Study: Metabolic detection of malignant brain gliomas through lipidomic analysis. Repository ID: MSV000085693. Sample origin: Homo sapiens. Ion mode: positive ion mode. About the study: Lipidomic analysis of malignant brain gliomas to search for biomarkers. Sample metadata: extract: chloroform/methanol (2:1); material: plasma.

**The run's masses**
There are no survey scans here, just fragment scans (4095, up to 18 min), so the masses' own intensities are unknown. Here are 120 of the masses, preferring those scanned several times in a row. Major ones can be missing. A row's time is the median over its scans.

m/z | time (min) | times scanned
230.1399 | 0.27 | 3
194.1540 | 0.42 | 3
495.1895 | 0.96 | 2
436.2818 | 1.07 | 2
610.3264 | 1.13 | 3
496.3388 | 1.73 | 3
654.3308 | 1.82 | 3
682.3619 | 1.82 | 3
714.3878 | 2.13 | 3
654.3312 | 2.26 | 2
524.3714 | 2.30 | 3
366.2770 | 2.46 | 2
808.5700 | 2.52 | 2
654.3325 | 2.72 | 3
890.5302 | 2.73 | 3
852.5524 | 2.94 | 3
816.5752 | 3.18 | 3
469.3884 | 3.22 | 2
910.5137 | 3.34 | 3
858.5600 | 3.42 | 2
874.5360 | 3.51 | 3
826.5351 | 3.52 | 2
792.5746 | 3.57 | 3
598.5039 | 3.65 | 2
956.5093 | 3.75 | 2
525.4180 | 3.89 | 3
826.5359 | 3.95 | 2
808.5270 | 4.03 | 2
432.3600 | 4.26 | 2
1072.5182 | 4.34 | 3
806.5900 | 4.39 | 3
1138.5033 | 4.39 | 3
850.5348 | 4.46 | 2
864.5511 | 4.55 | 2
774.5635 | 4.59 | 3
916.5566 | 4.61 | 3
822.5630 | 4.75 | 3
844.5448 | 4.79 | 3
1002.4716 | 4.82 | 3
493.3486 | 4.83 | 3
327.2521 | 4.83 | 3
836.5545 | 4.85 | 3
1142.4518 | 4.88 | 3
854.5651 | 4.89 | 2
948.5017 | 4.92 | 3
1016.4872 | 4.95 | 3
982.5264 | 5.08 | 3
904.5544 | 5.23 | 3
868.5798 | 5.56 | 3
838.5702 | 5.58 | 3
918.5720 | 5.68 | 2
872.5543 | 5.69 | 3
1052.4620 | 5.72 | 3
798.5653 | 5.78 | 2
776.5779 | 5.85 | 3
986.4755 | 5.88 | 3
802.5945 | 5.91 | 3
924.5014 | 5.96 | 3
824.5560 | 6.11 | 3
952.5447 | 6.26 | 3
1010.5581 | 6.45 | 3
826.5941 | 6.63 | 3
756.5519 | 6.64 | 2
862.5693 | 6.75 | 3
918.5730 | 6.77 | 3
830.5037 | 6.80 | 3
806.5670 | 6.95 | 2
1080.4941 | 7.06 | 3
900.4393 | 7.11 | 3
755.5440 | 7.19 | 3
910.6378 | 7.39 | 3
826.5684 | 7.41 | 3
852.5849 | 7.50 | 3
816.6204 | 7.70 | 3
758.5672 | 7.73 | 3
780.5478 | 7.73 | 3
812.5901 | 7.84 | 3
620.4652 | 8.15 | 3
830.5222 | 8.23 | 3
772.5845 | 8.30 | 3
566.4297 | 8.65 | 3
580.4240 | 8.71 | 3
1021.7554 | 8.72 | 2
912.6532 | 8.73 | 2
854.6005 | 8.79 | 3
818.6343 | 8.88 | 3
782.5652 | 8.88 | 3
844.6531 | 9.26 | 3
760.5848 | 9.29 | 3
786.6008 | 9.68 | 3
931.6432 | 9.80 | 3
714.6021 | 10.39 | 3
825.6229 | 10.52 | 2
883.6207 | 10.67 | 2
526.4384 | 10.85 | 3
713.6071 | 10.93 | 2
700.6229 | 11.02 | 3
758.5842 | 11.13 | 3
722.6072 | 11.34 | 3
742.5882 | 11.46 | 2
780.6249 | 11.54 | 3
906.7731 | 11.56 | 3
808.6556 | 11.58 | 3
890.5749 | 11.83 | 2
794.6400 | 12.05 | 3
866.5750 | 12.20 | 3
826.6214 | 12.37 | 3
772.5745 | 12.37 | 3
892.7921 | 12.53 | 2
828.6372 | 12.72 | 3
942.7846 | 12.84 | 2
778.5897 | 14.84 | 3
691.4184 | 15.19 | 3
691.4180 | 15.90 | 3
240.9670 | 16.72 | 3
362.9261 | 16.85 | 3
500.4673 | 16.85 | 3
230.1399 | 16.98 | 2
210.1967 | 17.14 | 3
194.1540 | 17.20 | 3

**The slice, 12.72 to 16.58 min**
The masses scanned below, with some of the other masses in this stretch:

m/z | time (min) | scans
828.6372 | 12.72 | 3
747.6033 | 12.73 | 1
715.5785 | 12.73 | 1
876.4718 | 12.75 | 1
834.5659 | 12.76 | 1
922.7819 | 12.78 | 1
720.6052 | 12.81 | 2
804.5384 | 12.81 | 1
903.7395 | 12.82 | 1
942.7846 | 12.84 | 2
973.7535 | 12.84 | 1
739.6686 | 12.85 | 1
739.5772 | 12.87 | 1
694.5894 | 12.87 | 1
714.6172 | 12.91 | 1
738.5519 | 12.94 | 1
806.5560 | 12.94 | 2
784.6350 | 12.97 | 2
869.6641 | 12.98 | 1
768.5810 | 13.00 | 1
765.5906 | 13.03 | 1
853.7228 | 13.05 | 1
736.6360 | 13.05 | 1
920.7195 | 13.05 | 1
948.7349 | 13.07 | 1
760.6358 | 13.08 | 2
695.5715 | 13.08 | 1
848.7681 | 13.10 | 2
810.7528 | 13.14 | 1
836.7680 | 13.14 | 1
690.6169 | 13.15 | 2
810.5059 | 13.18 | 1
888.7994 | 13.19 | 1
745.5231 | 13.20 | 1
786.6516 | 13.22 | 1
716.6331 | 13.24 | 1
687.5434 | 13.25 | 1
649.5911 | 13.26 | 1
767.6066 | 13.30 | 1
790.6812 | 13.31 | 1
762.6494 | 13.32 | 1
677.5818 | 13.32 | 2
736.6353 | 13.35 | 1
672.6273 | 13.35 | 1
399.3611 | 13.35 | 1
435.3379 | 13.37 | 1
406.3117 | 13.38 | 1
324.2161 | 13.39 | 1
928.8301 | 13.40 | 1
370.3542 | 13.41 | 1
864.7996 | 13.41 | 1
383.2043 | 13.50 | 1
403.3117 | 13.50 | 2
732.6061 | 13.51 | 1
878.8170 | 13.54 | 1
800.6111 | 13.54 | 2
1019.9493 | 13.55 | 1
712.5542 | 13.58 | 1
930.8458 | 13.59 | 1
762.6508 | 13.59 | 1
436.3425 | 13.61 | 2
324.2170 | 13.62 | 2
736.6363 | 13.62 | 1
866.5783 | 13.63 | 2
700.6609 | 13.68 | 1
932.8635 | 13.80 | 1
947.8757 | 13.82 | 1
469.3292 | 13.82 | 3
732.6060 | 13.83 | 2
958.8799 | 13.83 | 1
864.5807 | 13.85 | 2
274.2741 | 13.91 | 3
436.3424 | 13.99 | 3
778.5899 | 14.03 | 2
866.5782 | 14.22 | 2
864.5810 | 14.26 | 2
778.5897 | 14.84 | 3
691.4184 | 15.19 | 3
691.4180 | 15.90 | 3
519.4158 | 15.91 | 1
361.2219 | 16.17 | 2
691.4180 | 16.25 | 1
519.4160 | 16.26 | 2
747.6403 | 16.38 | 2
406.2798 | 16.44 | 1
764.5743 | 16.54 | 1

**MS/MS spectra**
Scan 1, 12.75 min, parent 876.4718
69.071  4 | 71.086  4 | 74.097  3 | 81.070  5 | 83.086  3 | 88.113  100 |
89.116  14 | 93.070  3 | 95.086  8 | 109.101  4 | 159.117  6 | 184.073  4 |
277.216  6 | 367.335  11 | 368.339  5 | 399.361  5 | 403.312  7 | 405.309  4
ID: Small ions: 159.117 C12H15+, 95.086 C7H11+, 88.113 C5H14N+, 81.070 C6H9+.

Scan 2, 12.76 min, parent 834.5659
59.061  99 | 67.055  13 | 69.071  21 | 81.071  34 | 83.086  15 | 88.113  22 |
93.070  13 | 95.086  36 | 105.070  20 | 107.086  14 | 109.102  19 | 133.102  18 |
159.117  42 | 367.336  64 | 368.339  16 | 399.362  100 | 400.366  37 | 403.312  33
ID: Small ions: 159.117 C12H15+, 133.102 C10H13+, 109.102 C8H13+, 107.086 C8H11+, 105.070 C8H9+, 95.086 C7H11+, 93.070 C7H9+, 88.113 C5H14N+, 83.086 C6H11+, 81.071 C6H9+, 69.071 C5H9+, 67.055 C5H7+, 59.061 C2H7N2+.

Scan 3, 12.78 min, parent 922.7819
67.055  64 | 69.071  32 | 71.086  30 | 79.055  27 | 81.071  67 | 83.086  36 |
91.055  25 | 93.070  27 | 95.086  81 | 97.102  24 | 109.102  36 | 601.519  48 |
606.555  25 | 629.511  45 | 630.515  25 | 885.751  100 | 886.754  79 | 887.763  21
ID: Best ion formula, uncertain: C59H104NO6+.
Peaks: m/z 67.055 C5H7+ | m/z 69.071 C5H9+ | m/z 71.086 C5H11+ | m/z 79.055 C6H7+ | m/z 81.071 C6H9+ | m/z 83.086 C6H11+ | m/z 91.055 C7H7+ | m/z 93.070 C7H9+ | m/z 95.086 C7H11+ | m/z 97.102 C7H13+ | m/z 109.102 C8H13+ | m/z 601.519 C39H69O4+ | m/z 630.515 C39H68NO5+

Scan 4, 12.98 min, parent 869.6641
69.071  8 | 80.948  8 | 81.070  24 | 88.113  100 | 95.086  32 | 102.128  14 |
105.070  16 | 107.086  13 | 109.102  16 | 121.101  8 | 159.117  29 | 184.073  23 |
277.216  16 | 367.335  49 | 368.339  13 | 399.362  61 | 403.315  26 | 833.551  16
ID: Small ions: 159.117 C12H15+, 121.101 C9H13+, 109.102 C8H13+, 107.086 C8H11+, 105.070 C8H9+, 102.128 C6H16N+, 95.086 C7H11+, 88.113 C5H14N+, 81.070 C6H9+, 69.071 C5H9+.

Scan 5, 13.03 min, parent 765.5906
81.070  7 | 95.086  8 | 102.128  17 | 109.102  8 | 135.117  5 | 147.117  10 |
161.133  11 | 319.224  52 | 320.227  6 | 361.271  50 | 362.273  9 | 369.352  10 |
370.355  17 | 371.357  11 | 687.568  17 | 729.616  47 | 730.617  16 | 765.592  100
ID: Mass differences fit HCl to 729.616. Small ions: 161.133 C12H17+, 147.117 C11H15+, 135.117 C10H15+, 109.102 C8H13+, 102.128 C6H16N+, 95.086 C7H11+, 81.070 C6H9+.

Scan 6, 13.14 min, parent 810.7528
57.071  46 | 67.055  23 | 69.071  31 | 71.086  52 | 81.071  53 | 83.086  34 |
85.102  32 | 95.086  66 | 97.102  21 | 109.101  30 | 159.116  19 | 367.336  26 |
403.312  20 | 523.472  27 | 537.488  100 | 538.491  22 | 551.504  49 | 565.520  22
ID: The ion is C50H100NO6+.
Peaks: m/z 57.071 C4H9+ | m/z 67.055 C5H7+ | m/z 69.071 C5H9+ | m/z 71.086 C5H11+ | m/z 81.071 C6H9+ | m/z 83.086 C6H11+ | m/z 85.102 C6H13+ | m/z 95.086 C7H11+ | m/z 97.102 C7H13+ | m/z 109.101 C8H13+ | m/z 159.116 C12H15+ | m/z 367.336 C27H43+ | m/z 523.472 C33H63O4+ | m/z 537.488 C34H65O4+ | m/z 551.504 C35H67O4+ | m/z 565.520 C36H69O4+

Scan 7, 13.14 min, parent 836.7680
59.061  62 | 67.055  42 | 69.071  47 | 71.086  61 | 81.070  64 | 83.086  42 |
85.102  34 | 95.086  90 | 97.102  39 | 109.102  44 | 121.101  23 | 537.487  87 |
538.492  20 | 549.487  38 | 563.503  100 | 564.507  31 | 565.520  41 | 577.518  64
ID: The ion is C52H102NO6+. Likely class: Glycerolipids.
Peaks: m/z 67.055 C5H7+ | m/z 69.071 C5H9+ | m/z 71.086 C5H11+ | m/z 81.070 C6H9+ | m/z 83.086 C6H11+ | m/z 85.102 C6H13+ | m/z 95.086 C7H11+ | m/z 97.102 C7H13+ | m/z 109.102 C8H13+ | m/z 121.101 C9H13+ | m/z 537.487 C34H65O4+ | m/z 549.487 C35H65O4+ | m/z 563.503 C36H67O4+ | m/z 565.520 C36H69O4+ | m/z 577.518 C37H69O4+

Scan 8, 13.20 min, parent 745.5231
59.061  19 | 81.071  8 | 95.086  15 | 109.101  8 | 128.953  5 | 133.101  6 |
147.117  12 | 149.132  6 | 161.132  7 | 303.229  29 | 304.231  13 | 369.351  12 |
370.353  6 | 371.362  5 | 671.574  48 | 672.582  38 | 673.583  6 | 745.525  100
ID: Small ions: 147.117 C11H15+, 133.101 C10H13+, 109.101 C8H13+, 95.086 C7H11+, 81.071 C6H9+, 59.061 C2H7N2+.

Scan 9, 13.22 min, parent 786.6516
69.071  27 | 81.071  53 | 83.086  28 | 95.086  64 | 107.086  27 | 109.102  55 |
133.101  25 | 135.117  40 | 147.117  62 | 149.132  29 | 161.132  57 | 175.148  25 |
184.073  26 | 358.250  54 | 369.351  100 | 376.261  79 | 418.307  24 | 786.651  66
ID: Small ions: 161.132 C12H17+, 149.132 C11H17+, 147.117 C11H15+, 135.117 C10H15+, 133.101 C10H13+, 109.102 C8H13+, 107.086 C8H11+, 95.086 C7H11+, 83.086 C6H11+, 81.071 C6H9+, 69.071 C5H9+.

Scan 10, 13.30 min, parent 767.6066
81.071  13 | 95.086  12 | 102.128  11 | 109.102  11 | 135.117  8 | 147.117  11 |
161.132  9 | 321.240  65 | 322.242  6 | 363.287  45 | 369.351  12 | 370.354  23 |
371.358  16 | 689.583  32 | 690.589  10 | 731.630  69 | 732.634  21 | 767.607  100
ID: Mass differences fit HCl to 731.630. Small ions: 161.132 C12H17+, 147.117 C11H15+, 135.117 C10H15+, 109.102 C8H13+, 102.128 C6H16N+, 95.086 C7H11+, 81.071 C6H9+.

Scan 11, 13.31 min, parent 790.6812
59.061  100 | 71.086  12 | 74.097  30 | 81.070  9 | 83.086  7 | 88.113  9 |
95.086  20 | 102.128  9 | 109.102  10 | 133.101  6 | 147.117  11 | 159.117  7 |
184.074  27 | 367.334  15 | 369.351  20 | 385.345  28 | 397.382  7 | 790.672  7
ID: Small ions: 159.117 C12H15+, 147.117 C11H15+, 133.101 C10H13+, 109.102 C8H13+, 102.128 C6H16N+, 95.086 C7H11+, 88.113 C5H14N+, 83.086 C6H11+, 81.070 C6H9+, 74.097 C4H12N+, 71.086 C5H11+, 59.061 C2H7N2+.

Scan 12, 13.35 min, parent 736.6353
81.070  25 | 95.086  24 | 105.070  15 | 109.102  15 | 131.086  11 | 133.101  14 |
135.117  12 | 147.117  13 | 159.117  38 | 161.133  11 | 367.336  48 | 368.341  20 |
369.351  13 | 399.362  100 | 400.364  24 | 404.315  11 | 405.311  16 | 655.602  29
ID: Small ions: 161.133 C12H17+, 159.117 C12H15+, 147.117 C11H15+, 135.117 C10H15+, 133.101 C10H13+, 131.086 C10H11+, 109.102 C8H13+, 105.070 C8H9+, 95.086 C7H11+, 81.070 C6H9+.

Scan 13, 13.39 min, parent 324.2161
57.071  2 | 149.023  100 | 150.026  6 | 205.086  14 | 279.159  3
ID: [M+NH4]+ of C18H26O4; a weak lead is 2-O-(3-methylbutyl) 1-O-pentyl benzene-1,2-dicarboxylate, CCCCCOC(=O)c1ccccc1C(=O)OCCC(C)C or something close to it. Likely class: Benzene and substituted derivatives.
Peaks: m/z 149.023 C8H5O3+

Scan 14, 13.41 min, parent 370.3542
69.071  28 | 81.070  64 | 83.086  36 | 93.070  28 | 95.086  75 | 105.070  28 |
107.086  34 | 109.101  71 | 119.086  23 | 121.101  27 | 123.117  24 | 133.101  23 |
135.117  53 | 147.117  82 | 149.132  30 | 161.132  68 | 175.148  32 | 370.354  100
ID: The ion is C27H45+. The selected precursor is its M+1 isotope peak.

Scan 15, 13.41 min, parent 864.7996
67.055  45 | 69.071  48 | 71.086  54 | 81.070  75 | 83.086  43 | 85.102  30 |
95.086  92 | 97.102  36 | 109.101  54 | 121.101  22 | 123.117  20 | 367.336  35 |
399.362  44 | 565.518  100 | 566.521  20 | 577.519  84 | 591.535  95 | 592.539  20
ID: The ion is C54H106NO6+. Likely class: Glycerolipids.
Peaks: m/z 67.055 C5H7+ | m/z 69.071 C5H9+ | m/z 71.086 C5H11+ | m/z 81.070 C6H9+ | m/z 83.086 C6H11+ | m/z 85.102 C6H13+ | m/z 95.086 C7H11+ | m/z 97.102 C7H13+ | m/z 109.101 C8H13+ | m/z 121.101 C9H13+ | m/z 123.117 C9H15+ | m/z 367.336 C27H43+ | m/z 399.362 C28H47O+ | m/z 565.518 C36H69O4+ | m/z 577.519 C37H69O4+ | m/z 591.535 C38H71O4+

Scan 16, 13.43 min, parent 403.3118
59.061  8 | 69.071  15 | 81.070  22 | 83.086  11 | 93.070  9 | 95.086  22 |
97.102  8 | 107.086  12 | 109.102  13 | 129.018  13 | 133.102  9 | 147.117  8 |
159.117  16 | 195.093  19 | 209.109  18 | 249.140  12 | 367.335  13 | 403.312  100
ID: Mass differences fit HCl to 367.335. Small ions: 147.117 C11H15+, 133.102 C10H13+, 109.102 C8H13+, 107.086 C8H11+, 97.102 C7H13+, 95.086 C7H11+, 93.070 C7H9+, 83.086 C6H11+, 81.070 C6H9+, 69.071 C5H9+, 59.061 C2H7N2+.

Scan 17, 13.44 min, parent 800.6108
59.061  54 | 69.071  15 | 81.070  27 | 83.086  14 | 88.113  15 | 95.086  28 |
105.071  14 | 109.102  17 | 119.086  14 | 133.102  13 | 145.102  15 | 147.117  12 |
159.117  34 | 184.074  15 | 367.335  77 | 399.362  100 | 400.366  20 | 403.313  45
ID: Small ions: 159.117 C12H15+, 147.117 C11H15+, 145.102 C11H13+, 133.102 C10H13+, 119.086 C9H11+, 109.102 C8H13+, 105.071 C8H9+, 95.086 C7H11+, 88.113 C5H14N+, 83.086 C6H11+, 81.070 C6H9+, 69.071 C5H9+, 59.061 C2H7N2+.

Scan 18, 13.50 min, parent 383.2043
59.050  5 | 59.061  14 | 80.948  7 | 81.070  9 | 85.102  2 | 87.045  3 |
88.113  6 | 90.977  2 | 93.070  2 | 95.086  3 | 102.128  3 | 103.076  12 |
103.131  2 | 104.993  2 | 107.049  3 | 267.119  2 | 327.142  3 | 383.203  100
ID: Best ion formula, uncertain: C18H32NaO7+.
Peaks: m/z 59.050 C3H7O+ | m/z 81.070 C6H9+ | m/z 85.102 C6H13+ | m/z 87.045 C4H7O2+ | m/z 93.070 C7H9+ | m/z 95.086 C7H11+ | m/z 103.076 C5H11O2+ | m/z 107.049 C7H7O+ | m/z 267.119 C12H20NaO5+ | m/z 327.142 C14H24NaO7+ (C4H8 lost) | m/z 383.203 C18H32NaO7+ precursor

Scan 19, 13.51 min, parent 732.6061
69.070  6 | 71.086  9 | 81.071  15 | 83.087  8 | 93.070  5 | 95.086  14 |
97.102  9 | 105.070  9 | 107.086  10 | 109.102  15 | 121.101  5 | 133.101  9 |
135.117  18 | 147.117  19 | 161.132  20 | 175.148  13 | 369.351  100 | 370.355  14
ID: Candidate ion formulas, none certain: C52H78NO+, score 0.10. Small ions: 161.132 C12H17+, 147.117 C11H15+, 135.117 C10H15+, 133.101 C10H13+, 121.101 C9H13+, 109.102 C8H13+, 107.086 C8H11+, 105.070 C8H9+, 97.102 C7H13+, 95.086 C7H11+, 93.070 C7H9+, 83.087 C6H11+, 81.071 C6H9+, 71.086 C5H11+, 69.070 C5H9+.

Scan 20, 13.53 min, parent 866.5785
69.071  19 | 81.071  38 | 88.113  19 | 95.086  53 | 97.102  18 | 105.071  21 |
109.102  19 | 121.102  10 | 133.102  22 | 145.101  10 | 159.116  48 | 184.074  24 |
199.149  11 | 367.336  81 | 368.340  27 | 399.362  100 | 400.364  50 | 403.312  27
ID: Small ions: 145.101 C11H13+, 133.102 C10H13+, 121.102 C9H13+, 109.102 C8H13+, 105.071 C8H9+, 97.102 C7H13+, 95.086 C7H11+, 88.113 C5H14N+, 81.071 C6H9+, 69.071 C5H9+.

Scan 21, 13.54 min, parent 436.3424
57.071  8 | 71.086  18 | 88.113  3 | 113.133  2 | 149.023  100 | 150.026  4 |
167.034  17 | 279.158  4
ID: C26H46NO4+; most likely C26H42O4 as [M+NH4]+. No structure assigned.
Candidates for C26H42O4 [M+NH4]+, with the chance of each: 0.11 Dinonyl phthalate, CCCCCCCCCOC(=O)c1ccccc1C(=O)OCCCCCCCCC | 0.05 Octyl decyl phthalate, CCCCCCCCCCOC(=O)c1ccccc1C(=O)OCCCCCCCC | 0.04 1-O-heptyl 2-O-undecyl benzene-1,2-dicarboxylate, CCCCCCCCCCCOC(=O)c1ccccc1C(=O)OCCCCCCC | 0.03 bis(2-ethylheptyl) benzene-1,2-dicarboxylate, CCCCCC(CC)COC(=O)c1ccccc1C(=O)OCC(CC)CCCCC | 0.77 something else
Peaks: m/z 57.071 C4H9+ | m/z 71.086 C5H11+ | m/z 149.023 C8H5O3+ | m/z 167.034 C8H7O4+

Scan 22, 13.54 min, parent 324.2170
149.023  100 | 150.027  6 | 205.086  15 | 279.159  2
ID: [M+NH4]+ of C18H26O4; a weak lead is 2-O-(3-methylbutyl) 1-O-pentyl benzene-1,2-dicarboxylate, CCCCCOC(=O)c1ccccc1C(=O)OCCC(C)C or something close to it. Likely class: Benzene and substituted derivatives.
Peaks: m/z 149.023 C8H5O3+

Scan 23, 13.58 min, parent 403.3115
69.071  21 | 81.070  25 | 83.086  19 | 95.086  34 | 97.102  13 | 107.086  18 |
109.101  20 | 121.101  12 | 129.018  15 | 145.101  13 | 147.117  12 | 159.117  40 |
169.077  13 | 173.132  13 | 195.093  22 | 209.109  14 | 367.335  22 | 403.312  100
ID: Candidate ion formulas, none certain: C28H39N2+, score 0.10. Mass differences fit HCl to 367.335. Small ions: 159.117 C12H15+, 147.117 C11H15+, 145.101 C11H13+, 121.101 C9H13+, 109.101 C8H13+, 107.086 C8H11+, 97.102 C7H13+, 95.086 C7H11+, 83.086 C6H11+, 81.070 C6H9+, 69.071 C5H9+.

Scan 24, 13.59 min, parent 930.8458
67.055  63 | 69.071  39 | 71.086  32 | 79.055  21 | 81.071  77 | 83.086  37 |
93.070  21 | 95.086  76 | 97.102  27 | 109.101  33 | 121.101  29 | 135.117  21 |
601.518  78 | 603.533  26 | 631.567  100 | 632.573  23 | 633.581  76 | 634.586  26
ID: [M+NH4]+ of TG 56:3, C59H108O6 (rule-based lipid annotation). Only the total of carbons and double bonds is known.
Peaks: m/z 67.055 C5H7+ | m/z 69.071 C5H9+ | m/z 71.086 C5H11+ | m/z 79.055 C6H7+ | m/z 81.071 C6H9+ | m/z 83.086 C6H11+ | m/z 93.070 C7H9+ | m/z 95.086 C7H11+ | m/z 97.102 C7H13+ | m/z 109.101 C8H13+ | m/z 121.101 C9H13+ | m/z 135.117 C10H15+ | m/z 601.518 C39H69O4+ | m/z 603.533 C39H71O4+ | m/z 631.567 C41H75O4+ | m/z 632.573 C41H76O4+• | m/z 633.581 C41H77O4+

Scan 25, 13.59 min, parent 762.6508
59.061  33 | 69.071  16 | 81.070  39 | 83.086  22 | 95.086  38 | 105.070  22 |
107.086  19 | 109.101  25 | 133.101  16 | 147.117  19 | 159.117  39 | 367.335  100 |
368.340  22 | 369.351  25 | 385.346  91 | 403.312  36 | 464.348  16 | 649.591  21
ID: Small ions: 159.117 C12H15+, 147.117 C11H15+, 133.101 C10H13+, 109.101 C8H13+, 107.086 C8H11+, 105.070 C8H9+, 95.086 C7H11+, 83.086 C6H11+, 81.070 C6H9+, 69.071 C5H9+, 59.061 C2H7N2+.

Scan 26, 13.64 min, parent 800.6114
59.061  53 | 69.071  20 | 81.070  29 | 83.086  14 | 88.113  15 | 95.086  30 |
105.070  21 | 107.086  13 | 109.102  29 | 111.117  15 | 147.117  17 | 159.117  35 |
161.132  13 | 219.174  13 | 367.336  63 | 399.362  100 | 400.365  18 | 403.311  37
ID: Small ions: 161.132 C12H17+, 159.117 C12H15+, 147.117 C11H15+, 111.117 C8H15+, 109.102 C8H13+, 107.086 C8H11+, 105.070 C8H9+, 95.086 C7H11+, 88.113 C5H14N+, 83.086 C6H11+, 81.070 C6H9+, 69.071 C5H9+, 59.061 C2H7N2+.

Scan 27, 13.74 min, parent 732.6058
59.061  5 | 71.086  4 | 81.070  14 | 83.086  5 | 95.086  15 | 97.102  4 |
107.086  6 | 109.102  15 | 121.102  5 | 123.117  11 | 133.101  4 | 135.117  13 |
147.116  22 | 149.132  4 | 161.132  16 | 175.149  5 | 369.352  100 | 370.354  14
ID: Small ions: 161.132 C12H17+, 135.117 C10H15+, 123.117 C9H15+, 109.102 C8H13+, 107.086 C8H11+, 95.086 C7H11+, 83.086 C6H11+, 81.070 C6H9+.

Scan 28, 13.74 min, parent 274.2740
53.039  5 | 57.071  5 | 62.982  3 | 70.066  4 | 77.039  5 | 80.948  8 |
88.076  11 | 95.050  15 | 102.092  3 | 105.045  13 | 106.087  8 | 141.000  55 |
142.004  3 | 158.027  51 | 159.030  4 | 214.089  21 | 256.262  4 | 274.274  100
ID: The ion is C16H36NO2+. Much of the strong signal is not assigned to this ion.

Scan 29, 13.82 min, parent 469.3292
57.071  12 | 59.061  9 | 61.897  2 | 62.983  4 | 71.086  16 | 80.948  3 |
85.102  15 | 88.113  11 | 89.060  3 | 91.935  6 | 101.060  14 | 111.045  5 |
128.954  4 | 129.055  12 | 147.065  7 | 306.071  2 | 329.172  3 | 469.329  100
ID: Best ion formula, uncertain: C28H46NaO4+. Another ion of the same compound would help confirm this.
Peaks: m/z 57.071 C4H9+ | m/z 71.086 C5H11+ | m/z 85.102 C6H13+ | m/z 101.060 C5H9O2+ | m/z 111.045 C6H7O2+ | m/z 129.055 C6H9O3+ | m/z 147.065 C6H11O4+ | m/z 329.172 C18H26NaO4+ | m/z 469.329 C28H46NaO4+ precursor

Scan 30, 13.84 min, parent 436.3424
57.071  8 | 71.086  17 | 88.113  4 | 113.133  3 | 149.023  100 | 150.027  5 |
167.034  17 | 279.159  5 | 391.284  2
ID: C26H46NO4+; most likely C26H42O4 as [M+NH4]+. No structure assigned.
Candidates for C26H42O4 [M+NH4]+, with the chance of each: 0.11 Dinonyl phthalate, CCCCCCCCCOC(=O)c1ccccc1C(=O)OCCCCCCCCC | 0.05 Octyl decyl phthalate, CCCCCCCCCCOC(=O)c1ccccc1C(=O)OCCCCCCCC | 0.04 1-O-heptyl 2-O-undecyl benzene-1,2-dicarboxylate, CCCCCCCCCCCOC(=O)c1ccccc1C(=O)OCCCCCCC | 0.03 bis(2-ethylheptyl) benzene-1,2-dicarboxylate, CCCCCC(CC)COC(=O)c1ccccc1C(=O)OCC(CC)CCCCC | 0.77 something else
Peaks: m/z 57.071 C4H9+ | m/z 71.086 C5H11+ | m/z 149.023 C8H5O3+ | m/z 167.034 C8H7O4+ | m/z 279.159 C16H23O4+

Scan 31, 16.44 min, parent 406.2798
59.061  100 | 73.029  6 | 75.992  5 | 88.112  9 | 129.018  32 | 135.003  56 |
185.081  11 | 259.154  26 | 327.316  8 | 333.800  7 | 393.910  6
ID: Best ion formula, uncertain: C20H40NO7+. The call may need more than this one scan. Much of the strong signal is not assigned to this ion.

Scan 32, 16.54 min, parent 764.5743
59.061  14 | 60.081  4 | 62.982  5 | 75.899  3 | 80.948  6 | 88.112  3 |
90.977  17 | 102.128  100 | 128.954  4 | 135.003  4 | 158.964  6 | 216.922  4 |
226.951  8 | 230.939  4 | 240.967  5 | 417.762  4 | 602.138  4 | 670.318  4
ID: Small ions: 102.128 C6H16N+, 59.061 C2H7N2+.

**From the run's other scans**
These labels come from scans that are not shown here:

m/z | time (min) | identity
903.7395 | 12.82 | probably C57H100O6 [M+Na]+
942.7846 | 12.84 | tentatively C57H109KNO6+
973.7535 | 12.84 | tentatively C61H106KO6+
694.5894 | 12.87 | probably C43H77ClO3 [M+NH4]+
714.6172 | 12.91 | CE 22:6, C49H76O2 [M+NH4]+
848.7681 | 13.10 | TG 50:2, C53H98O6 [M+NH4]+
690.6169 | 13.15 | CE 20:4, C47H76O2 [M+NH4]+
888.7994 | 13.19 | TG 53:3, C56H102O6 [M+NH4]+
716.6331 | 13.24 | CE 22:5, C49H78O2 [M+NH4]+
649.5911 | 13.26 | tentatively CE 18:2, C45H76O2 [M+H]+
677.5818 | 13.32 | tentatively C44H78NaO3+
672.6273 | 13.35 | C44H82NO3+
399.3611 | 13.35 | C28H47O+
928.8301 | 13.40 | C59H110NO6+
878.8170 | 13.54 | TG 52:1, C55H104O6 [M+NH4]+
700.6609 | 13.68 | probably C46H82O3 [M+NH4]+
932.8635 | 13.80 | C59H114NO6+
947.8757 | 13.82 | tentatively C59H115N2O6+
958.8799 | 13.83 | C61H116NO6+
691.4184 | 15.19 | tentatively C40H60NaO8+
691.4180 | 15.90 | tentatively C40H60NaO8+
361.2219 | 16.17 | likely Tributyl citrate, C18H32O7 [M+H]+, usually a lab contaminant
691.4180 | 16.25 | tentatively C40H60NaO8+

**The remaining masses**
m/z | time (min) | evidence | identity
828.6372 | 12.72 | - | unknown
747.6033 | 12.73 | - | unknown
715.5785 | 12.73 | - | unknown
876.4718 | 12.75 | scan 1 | unknown
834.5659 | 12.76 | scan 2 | unknown
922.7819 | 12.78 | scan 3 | tentatively C59H104NO6+
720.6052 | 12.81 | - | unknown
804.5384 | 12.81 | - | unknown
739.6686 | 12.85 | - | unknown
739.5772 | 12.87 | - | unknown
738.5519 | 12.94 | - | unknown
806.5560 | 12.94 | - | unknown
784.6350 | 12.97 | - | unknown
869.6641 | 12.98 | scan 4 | unknown
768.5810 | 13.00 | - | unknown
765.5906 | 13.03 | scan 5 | unknown
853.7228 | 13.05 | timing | probably [M+Na]+ of the molecule that gives 848.7681 (TG 50:2)
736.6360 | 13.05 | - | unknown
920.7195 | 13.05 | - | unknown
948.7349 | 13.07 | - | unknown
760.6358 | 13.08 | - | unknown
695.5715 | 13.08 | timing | probably [M+Na]+ of the molecule that gives 690.6169 (CE 20:4)
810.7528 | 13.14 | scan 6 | C50H100NO6+
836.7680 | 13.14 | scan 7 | C52H102NO6+
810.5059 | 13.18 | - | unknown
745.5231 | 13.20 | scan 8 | unknown
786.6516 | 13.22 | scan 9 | unknown
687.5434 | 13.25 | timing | probably [M+K]+ of the molecule that gives 649.5911 (tentatively CE 18:2)
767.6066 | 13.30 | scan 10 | unknown
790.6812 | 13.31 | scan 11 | unknown
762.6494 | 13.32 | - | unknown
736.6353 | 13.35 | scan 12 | unknown
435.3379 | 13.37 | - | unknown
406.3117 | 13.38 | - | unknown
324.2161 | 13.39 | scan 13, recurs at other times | tentatively 2-O-(3-methylbutyl) 1-O-pentyl benzene-1,2-dicarboxylate or an isomer, C18H26O4 [M+NH4]+, usually a lab contaminant (perhaps background, or a peak's tail)
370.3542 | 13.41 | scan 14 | perhaps an isotope peak of C27H45+
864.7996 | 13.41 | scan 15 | C54H106NO6+
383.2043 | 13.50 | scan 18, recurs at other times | tentatively C18H32NaO7+ (perhaps background, or a peak's tail)
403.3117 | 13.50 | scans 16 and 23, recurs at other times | unknown (perhaps background, or a peak's tail)
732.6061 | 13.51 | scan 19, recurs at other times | unknown (perhaps background, or a peak's tail)
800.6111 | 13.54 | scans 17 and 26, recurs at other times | unknown (perhaps background, or a peak's tail)
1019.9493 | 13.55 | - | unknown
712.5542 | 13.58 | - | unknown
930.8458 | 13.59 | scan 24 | TG 56:3, C59H108O6 [M+NH4]+
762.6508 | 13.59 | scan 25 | unknown
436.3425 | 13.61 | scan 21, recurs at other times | probably C26H42O4 [M+NH4]+ (perhaps background, or a peak's tail)
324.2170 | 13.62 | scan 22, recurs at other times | tentatively 2-O-(3-methylbutyl) 1-O-pentyl benzene-1,2-dicarboxylate or an isomer, C18H26O4 [M+NH4]+, usually a lab contaminant (perhaps background, or a peak's tail)
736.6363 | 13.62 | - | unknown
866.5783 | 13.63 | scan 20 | unknown
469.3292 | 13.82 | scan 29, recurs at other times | tentatively C28H46NaO4+ (perhaps background, or a peak's tail)
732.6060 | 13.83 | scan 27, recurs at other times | unknown (perhaps background, or a peak's tail)
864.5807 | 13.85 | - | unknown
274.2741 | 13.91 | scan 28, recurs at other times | probably C16H36NO2+ (the spectrum may be mixed) (perhaps background, or a peak's tail)
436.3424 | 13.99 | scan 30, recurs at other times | probably C26H42O4 [M+NH4]+ (perhaps background, or a peak's tail)
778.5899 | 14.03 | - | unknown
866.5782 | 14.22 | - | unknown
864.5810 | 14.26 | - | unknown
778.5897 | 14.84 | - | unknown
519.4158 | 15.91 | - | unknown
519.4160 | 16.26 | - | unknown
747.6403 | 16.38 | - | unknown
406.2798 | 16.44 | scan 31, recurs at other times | tentatively C20H40NO7+ (the spectrum may be mixed) (perhaps background, or a peak's tail)
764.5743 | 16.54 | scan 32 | unknown

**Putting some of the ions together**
- At 13.10 min, 2 masses probably come from one molecule, TG 50:2 (C53H98O6): 848.7681 [M+NH4]+ and 853.7228 [M+Na]+.
- At 13.15 min, 2 masses probably come from one molecule, CE 20:4 (C47H76O2): 690.6169 [M+NH4]+ and 695.5715 [M+Na]+.
- At 13.26 min, 2 masses probably come from one molecule, tentatively CE 18:2 (C45H76O2): 649.5911 [M+H]+ and 687.5434 [M+K]+.